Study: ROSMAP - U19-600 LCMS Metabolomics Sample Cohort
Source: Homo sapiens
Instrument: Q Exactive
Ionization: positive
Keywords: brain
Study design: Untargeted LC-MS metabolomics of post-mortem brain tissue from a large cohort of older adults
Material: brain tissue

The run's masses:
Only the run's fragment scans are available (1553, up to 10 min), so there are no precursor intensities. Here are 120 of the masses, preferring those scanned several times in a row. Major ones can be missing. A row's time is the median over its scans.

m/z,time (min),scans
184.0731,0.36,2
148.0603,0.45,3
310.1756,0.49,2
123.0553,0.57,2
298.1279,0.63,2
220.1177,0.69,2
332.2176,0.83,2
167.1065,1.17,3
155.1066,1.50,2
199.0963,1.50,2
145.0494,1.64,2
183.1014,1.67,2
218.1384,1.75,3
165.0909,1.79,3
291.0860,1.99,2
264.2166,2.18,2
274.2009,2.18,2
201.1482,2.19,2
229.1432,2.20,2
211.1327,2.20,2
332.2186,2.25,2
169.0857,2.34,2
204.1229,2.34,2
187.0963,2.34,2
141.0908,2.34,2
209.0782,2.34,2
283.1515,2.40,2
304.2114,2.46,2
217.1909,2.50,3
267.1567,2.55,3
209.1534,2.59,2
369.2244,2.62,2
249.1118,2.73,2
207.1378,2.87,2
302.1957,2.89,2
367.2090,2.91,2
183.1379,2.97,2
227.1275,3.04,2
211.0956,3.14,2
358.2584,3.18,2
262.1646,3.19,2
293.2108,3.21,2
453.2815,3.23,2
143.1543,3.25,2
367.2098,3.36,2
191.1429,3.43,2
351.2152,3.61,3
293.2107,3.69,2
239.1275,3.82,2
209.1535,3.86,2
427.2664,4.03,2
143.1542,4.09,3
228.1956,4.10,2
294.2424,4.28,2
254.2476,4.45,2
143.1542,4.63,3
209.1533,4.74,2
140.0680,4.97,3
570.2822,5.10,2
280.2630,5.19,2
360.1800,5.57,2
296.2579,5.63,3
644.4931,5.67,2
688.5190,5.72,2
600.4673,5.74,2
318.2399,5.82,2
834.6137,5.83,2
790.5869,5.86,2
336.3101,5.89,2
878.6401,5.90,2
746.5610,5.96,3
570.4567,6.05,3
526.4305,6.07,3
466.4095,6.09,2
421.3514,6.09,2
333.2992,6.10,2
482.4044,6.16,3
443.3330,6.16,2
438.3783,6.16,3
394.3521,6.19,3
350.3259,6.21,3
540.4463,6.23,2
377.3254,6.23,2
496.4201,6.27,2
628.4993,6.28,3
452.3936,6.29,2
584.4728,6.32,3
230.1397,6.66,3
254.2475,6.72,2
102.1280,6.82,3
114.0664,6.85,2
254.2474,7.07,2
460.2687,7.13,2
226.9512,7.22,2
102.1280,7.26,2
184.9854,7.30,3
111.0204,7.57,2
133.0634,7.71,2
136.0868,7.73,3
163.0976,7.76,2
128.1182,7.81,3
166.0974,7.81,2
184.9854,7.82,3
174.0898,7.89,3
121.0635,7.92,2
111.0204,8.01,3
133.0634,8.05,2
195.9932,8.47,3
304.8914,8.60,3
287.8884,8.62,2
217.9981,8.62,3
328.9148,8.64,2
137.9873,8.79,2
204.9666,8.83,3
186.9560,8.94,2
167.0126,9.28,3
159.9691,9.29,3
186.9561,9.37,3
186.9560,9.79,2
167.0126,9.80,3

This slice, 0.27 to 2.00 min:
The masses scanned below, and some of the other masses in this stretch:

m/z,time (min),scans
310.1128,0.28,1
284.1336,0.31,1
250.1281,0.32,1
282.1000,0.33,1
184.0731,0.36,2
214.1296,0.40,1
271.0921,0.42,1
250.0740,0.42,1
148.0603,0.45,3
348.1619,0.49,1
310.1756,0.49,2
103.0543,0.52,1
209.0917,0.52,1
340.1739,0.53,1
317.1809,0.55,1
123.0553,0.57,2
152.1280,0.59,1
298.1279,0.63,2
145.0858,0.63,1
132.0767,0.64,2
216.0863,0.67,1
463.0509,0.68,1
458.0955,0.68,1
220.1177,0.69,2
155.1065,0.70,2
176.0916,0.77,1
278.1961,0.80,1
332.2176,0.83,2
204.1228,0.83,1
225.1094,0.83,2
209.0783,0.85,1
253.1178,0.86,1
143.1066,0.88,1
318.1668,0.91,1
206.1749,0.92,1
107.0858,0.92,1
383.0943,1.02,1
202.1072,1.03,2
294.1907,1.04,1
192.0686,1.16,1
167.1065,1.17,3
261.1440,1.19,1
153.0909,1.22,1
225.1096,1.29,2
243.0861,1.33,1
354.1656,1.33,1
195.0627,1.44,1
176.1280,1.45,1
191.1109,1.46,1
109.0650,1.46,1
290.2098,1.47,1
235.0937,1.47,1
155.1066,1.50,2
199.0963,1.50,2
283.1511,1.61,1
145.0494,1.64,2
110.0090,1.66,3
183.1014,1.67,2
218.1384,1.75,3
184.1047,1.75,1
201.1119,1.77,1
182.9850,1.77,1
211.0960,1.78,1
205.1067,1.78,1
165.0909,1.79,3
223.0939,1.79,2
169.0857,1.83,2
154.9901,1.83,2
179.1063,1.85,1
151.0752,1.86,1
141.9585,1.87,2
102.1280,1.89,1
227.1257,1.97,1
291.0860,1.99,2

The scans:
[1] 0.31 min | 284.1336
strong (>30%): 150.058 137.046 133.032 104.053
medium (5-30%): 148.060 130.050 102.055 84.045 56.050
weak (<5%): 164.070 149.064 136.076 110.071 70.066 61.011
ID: The ion is C10H22NO8+. Another ion of the same compound would help confirm this.
Annotated peaks:
- 56.050 C3H6N+
- 84.045 C4H6NO+
- 102.055 C4H8NO2+
- 130.050 C5H8NO3+
- 137.046 C4H9O5+
- 148.060 C5H10NO4+

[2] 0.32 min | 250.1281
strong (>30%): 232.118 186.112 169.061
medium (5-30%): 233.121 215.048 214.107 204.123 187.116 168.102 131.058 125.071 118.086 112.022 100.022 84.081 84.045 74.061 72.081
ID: Likely formula C10H19NO6 ([M+H]+, ion C10H20NO6+).
Annotated peaks:
- 72.081 C4H10N+
- 74.061 C3H8NO+
- 84.045 C4H6NO+
- 84.081 C5H10N+
- 118.086 C5H12NO2+
- 168.102 C9H14NO2+
- 186.112 C9H16NO3+ loss of CH2O2 + H2O
- 204.123 C9H18NO4+ loss of CH2O2
- 214.107 C10H16NO4+ loss of 2 H2O
- 232.118 C10H18NO5+ loss of H2O
Candidates for C10H19NO6 [M+H]+, with the chance of each:
- CC(C)C(NCC(=O)C(O)C(O)CO)C(=O)O: 23%
- CC(C)C(NCC1(O)OCC(O)C1O)C(=O)O (in silico): 4%
- O=C(O)C1CCCN1CC(O)C(O)C(O)CO: 4%
- none of these: 69%

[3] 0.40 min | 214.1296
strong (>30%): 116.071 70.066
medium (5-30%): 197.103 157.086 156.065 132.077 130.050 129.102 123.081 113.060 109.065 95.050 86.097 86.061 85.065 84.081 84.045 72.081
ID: Best ion formula, uncertain: C8H16N5O2+.
Annotated peaks:
- 70.066 C4H8N+
- 72.081 C4H10N+
- 84.045 C4H6NO+
- 84.081 C5H10N+
- 85.065 C5H9O+
- 86.061 C4H8NO+
- 86.097 C5H12N+
- 116.071 C5H10NO2+ loss of C3H6N4
- 129.102 C6H13N2O+ loss of C2H3N3O
- 132.077 C4H10N3O2+ loss of C4H6N2
- 156.065 C5H8N4O2+•
- 197.103 C8H13N4O2+ loss of NH3

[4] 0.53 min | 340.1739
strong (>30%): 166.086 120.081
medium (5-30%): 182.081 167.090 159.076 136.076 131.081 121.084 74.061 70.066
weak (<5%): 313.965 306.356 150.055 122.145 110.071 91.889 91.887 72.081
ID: Best ion formula, uncertain: C17H26NO6+.
Annotated peaks:
- 70.066 C4H8N+
- 74.061 C3H8NO+
- 120.081 C8H10N+
- 136.076 C8H10NO+
- 166.086 C9H12NO2+
- 182.081 C9H12NO3+

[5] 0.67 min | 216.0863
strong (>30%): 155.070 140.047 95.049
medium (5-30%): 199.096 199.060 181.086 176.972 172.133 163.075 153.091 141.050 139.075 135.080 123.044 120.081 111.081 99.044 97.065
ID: The ion is C9H14NO5+. Class: Benzene and substituted derivatives.
Annotated peaks:
- 95.049 C6H7O+
- 97.065 C6H9O+
- 99.044 C5H7O2+
- 111.081 C7H11O+
- 123.044 C7H7O2+ loss of C2H7NO3
- 139.075 C8H11O2+ loss of CH3NO3
- 140.047 C7H8O3+•
- 155.070 C8H11O3+ loss of CH3NO2
- 199.060 C9H11O5+ loss of NH3

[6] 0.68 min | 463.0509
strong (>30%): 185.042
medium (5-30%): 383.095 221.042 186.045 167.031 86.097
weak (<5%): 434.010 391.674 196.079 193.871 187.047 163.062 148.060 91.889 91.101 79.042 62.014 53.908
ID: Losses from the precursor: SO3 to 383.095. Fragments with one fitting formula: 86.097 C5H12N+. No formula scored well. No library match.

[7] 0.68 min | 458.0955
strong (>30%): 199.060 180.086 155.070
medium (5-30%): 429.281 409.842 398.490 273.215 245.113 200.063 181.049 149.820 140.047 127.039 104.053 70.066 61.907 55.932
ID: Fragments with one fitting formula: 155.070 C8H11O3+, 127.039 C6H7O3+. No formula scored well. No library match.

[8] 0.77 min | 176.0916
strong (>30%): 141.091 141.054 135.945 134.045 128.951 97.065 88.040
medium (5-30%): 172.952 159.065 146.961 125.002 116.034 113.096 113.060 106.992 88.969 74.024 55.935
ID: The ion is C7H14NO4+.
Annotated peaks:
- 97.065 C6H9O+ loss of CH5NO3
- 113.060 C6H9O2+ loss of CH5NO2
- 141.054 C7H9O3+ loss of H2O + NH3
- 159.065 C7H11O4+ loss of NH3

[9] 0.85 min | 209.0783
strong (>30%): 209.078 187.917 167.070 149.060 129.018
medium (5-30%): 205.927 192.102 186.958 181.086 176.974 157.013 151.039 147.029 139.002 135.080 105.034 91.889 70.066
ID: Likely formula C9H14O4 ([M+Na]+, ion C9H14NaO4+). Another ion of the same compound would help confirm this.
Annotated peaks:
- 105.034 C7H5O+
- 129.018 C5H5O4+ loss of C4H9Na
- 135.080 C9H11O+
- 149.060 C9H9O2+
- 167.070 C9H11O3+
- 209.078 C9H14NaO4+ precursor

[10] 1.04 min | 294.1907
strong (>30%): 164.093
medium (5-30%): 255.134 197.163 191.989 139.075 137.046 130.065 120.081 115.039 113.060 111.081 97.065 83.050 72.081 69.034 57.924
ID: Best ion formula, uncertain: C13H28NO6+. Another ion of the same compound would help confirm this.
Annotated peaks:
- 69.034 C4H5O+
- 72.081 C4H10N+
- 83.050 C5H7O+
- 97.065 C6H9O+
- 111.081 C7H11O+
- 113.060 C6H9O2+
- 115.039 C5H7O3+
- 120.081 C8H10N+
- 130.065 C9H8N+
- 139.075 C8H11O2+
- 164.093 C6H14NO4+

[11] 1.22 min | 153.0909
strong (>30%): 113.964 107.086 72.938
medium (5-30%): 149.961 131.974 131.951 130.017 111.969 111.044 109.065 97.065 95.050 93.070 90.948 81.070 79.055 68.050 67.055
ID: The ion is C9H13O2+. Some main peaks are unassigned, so the spectrum may be mixed.

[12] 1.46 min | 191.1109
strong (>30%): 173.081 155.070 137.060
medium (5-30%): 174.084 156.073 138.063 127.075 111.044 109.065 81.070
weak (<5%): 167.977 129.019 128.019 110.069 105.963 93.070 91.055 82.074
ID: Likely formula C8H12O4 ([M+NH4]+, ion C8H16NO4+). What was isolated is the M+1 isotope of that ion.

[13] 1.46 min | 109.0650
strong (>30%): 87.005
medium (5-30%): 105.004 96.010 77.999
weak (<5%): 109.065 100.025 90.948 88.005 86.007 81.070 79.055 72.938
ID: The ion is C7H9O+. Possibly formed in the source. Some main peaks are unassigned, so the spectrum may be mixed.

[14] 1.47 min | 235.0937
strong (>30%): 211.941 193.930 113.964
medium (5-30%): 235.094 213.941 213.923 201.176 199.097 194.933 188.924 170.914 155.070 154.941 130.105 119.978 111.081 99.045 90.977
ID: The ion is C11H16NaO4+. Another ion of the same compound would help confirm this. Some main peaks are unassigned, so the spectrum may be mixed.

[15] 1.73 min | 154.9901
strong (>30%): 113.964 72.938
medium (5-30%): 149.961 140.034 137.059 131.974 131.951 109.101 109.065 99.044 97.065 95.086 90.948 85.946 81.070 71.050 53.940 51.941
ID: Reads as iron adduct ion (FeC4H7N2O+).

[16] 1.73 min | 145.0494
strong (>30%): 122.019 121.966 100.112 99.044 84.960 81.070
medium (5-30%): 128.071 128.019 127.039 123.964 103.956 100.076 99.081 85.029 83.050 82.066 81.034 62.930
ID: The ion is C6H9O4+. Some main peaks are unassigned, so the spectrum may be mixed.

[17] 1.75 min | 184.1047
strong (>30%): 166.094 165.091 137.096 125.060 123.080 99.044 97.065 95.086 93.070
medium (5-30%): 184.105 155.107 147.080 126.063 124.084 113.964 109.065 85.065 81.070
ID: Likely formula C10H14O3 ([M+H]+, ion C10H15O3+). What was isolated is the M+1 isotope of that ion.

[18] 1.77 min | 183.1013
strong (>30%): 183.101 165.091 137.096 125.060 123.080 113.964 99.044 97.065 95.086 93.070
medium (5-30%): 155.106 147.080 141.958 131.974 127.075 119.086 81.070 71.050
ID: Likely formula C10H14O3 ([M+H]+, ion C10H15O3+).
Annotated peaks:
- 71.050 C4H7O+
- 81.070 C6H9+
- 93.070 C7H9+ loss of C3H6O3
- 95.086 C7H11+ loss of C3H4O3
- 97.065 C6H9O+ loss of C4H6O2
- 99.044 C5H7O2+ loss of C5H8O
- 119.086 C9H11+ loss of CH2O2 + H2O
- 123.080 C8H11O+ loss of C2H4O2
- 125.060 C7H9O2+ loss of C3H6O
- 127.075 C7H11O2+ loss of C3H4O
- 137.096 C9H13O+ loss of CH2O2
- 147.080 C10H11O+ loss of 2 H2O
- 155.106 C9H15O2+ loss of CO
- 165.091 C10H13O2+ loss of H2O
- 183.101 C10H15O3+ precursor

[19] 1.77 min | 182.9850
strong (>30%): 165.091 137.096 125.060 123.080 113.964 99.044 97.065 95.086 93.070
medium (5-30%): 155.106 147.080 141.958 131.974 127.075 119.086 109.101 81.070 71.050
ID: Reads as iron adduct ion (FeC5H7N2O2+).

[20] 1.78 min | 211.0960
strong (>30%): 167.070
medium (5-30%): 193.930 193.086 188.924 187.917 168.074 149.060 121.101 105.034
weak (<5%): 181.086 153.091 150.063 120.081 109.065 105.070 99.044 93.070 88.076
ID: Best ion formula, uncertain: C11H15O4+.
Annotated peaks:
- 99.044 C5H7O2+
- 105.034 C7H5O+
- 105.070 C8H9+
- 109.065 C7H9O+
- 121.101 C9H13+ loss of C2H2O4
- 149.060 C9H9O2+ loss of C2H6O2
- 167.070 C9H11O3+ loss of C2H4O
- 193.086 C11H13O3+ loss of H2O

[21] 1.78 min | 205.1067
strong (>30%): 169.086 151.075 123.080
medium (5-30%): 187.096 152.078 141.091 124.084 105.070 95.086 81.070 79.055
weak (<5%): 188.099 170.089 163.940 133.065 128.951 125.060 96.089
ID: Likely formula C9H16O5 ([M+H]+, ion C9H17O5+).
Annotated peaks:
- 79.055 C6H7+
- 81.070 C6H9+
- 95.086 C7H11+
- 105.070 C8H9+
- 123.080 C8H11O+
- 141.091 C8H13O2+ loss of CH2O2 + H2O
- 151.075 C9H11O2+ loss of 3 H2O
- 169.086 C9H13O3+ loss of 2 H2O
- 187.096 C9H15O4+ loss of H2O

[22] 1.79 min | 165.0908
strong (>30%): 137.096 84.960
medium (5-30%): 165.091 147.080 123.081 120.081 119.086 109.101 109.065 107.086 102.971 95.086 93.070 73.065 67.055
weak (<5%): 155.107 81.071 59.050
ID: Losses from the precursor: H2O to 147.080, CO to 137.096, C2H2O to 123.081, CH2O2 to 119.086. Fragments with one fitting formula: 147.080 C10H11O+, 137.096 C9H13O+, 123.081 C8H11O+, 120.081 C8H10N+, 119.086 C9H11+, 109.101 C8H13+, 109.065 C7H9O+, 107.086 C8H11+, 95.086 C7H11+, 93.070 C7H9+. Possible markers: 120.081 (phenylalanine immonium). No formula scored well. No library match.

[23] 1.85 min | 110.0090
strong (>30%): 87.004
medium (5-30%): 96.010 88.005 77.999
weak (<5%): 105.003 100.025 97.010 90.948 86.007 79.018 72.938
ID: Reads as magnesium adduct ion (MgC3H4NO2+).

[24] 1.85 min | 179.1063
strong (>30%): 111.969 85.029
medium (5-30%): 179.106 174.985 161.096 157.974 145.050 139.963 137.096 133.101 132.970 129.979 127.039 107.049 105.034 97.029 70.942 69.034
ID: Best ion formula, uncertain: C11H15O2+. Some main peaks are unassigned, so the spectrum may be mixed.

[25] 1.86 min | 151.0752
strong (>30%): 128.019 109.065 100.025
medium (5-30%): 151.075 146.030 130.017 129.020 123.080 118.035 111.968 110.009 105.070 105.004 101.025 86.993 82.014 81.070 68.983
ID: The ion is C9H11O2+. Some main peaks are unassigned, so the spectrum may be mixed.

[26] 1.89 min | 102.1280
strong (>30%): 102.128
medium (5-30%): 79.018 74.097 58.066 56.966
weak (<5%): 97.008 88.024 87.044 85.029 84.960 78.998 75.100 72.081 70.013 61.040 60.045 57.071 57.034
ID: [M+H]+ of C6H15N; best candidate, uncertain: Triethylamine, CCN(CC)CC.

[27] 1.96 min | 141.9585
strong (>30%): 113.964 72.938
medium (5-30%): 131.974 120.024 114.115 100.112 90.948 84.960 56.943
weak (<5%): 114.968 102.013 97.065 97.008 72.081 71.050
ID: Reads as inorganic or metal-containing ion.

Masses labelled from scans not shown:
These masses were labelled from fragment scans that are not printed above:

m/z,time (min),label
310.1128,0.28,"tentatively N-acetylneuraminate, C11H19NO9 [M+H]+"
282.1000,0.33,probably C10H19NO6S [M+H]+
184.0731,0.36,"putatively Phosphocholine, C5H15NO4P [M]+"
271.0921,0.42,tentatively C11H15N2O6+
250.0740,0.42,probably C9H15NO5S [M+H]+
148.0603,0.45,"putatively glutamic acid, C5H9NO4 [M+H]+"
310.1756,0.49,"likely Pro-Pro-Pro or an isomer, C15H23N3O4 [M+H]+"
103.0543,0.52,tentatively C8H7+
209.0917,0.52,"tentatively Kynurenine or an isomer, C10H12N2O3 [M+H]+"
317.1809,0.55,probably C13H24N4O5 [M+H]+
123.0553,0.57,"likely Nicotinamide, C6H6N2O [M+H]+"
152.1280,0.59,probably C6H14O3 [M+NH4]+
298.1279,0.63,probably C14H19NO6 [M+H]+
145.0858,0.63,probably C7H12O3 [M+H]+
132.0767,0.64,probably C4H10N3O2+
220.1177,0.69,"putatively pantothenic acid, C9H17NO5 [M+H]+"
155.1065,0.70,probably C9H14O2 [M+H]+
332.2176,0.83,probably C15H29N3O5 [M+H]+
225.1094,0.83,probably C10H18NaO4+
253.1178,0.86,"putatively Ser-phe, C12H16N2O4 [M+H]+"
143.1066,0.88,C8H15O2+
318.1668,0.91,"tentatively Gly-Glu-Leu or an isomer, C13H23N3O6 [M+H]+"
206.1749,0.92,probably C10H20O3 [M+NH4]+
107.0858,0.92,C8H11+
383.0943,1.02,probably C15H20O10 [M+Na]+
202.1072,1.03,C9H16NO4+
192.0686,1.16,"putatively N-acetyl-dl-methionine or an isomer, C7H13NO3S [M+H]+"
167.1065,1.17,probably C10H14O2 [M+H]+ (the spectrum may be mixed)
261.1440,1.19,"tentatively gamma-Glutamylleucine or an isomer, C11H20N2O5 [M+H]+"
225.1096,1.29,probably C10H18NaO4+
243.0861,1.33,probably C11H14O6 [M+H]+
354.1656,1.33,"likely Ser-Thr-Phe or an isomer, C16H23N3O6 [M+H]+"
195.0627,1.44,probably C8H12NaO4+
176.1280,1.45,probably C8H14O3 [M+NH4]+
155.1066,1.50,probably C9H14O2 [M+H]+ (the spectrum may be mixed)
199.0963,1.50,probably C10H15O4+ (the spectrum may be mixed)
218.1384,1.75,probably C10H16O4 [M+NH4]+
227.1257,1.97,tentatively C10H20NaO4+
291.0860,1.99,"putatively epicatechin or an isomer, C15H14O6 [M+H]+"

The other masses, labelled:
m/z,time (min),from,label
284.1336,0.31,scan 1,probably C10H22NO8+
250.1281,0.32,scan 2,probably C10H19NO6 [M+H]+
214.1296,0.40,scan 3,tentatively C8H16N5O2+
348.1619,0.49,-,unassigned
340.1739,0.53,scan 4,tentatively C17H26NO6+
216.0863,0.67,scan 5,C9H14NO5+
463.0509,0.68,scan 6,unassigned
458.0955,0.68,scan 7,unassigned
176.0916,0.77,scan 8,C7H14NO4+
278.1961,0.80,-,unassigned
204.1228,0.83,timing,probably [M+NH4]+ of the molecule that gives 209.0783 (C9H14O4)
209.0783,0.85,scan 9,probably C9H14O4 [M+Na]+
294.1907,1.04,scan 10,tentatively C13H28NO6+
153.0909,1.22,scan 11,probably C9H13O2+ (the spectrum may be mixed)
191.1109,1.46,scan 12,perhaps an isotope peak of C8H16NO4+
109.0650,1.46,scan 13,probably C7H9O+ (the spectrum may be mixed)
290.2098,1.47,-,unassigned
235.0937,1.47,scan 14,probably C11H16NaO4+ (the spectrum may be mixed)
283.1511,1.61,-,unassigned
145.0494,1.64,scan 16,probably C6H9O4+ (the spectrum may be mixed)
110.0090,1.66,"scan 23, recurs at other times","probably a magnesium adduct ion (perhaps background, or a peak's tail)"
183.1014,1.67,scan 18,probably C10H14O3 [M+H]+
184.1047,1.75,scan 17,perhaps an isotope peak of C10H15O3+
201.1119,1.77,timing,probably [M+H]+ of the molecule that gives 218.1384 (C10H16O4)
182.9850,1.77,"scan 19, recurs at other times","probably an iron adduct ion (perhaps background, or a peak's tail)"
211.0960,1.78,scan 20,tentatively C11H15O4+
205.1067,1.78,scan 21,probably C9H16O5 [M+H]+
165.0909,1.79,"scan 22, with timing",probably [M+H-2H2O]+ of the molecule that gives 218.1384 (C10H16O4)
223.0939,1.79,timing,probably [M+Na]+ of the molecule that gives 218.1384 (C10H16O4)
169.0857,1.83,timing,probably [M+H-2H2O]+ of the molecule that gives 205.1067 (C9H16O5)
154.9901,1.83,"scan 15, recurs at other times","probably an iron adduct ion (perhaps background, or a peak's tail)"
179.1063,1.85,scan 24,tentatively C11H15O2+ (the spectrum may be mixed)
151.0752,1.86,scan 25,probably C9H11O2+ (the spectrum may be mixed)
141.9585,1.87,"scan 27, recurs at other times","probably an inorganic or metal-containing ion (perhaps background, or a peak's tail)"
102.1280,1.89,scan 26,"tentatively Triethylamine, C6H15N [M+H]+, usually a lab contaminant"

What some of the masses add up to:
- At 0.85 min, 2 masses probably come from one molecule, C9H14O4: 209.0783 [M+Na]+ and 204.1228 [M+NH4]+.
- At 1.75 min, 4 masses probably come from one molecule, C10H16O4: 218.1384 [M+NH4]+, 201.1119 [M+H]+, 223.0939 [M+Na]+ and 165.0909 [M+H-2H2O]+.
- At 1.78 min, 2 masses probably come from one molecule, C9H16O5: 205.1067 [M+H]+ and 169.0857 [M+H-2H2O]+.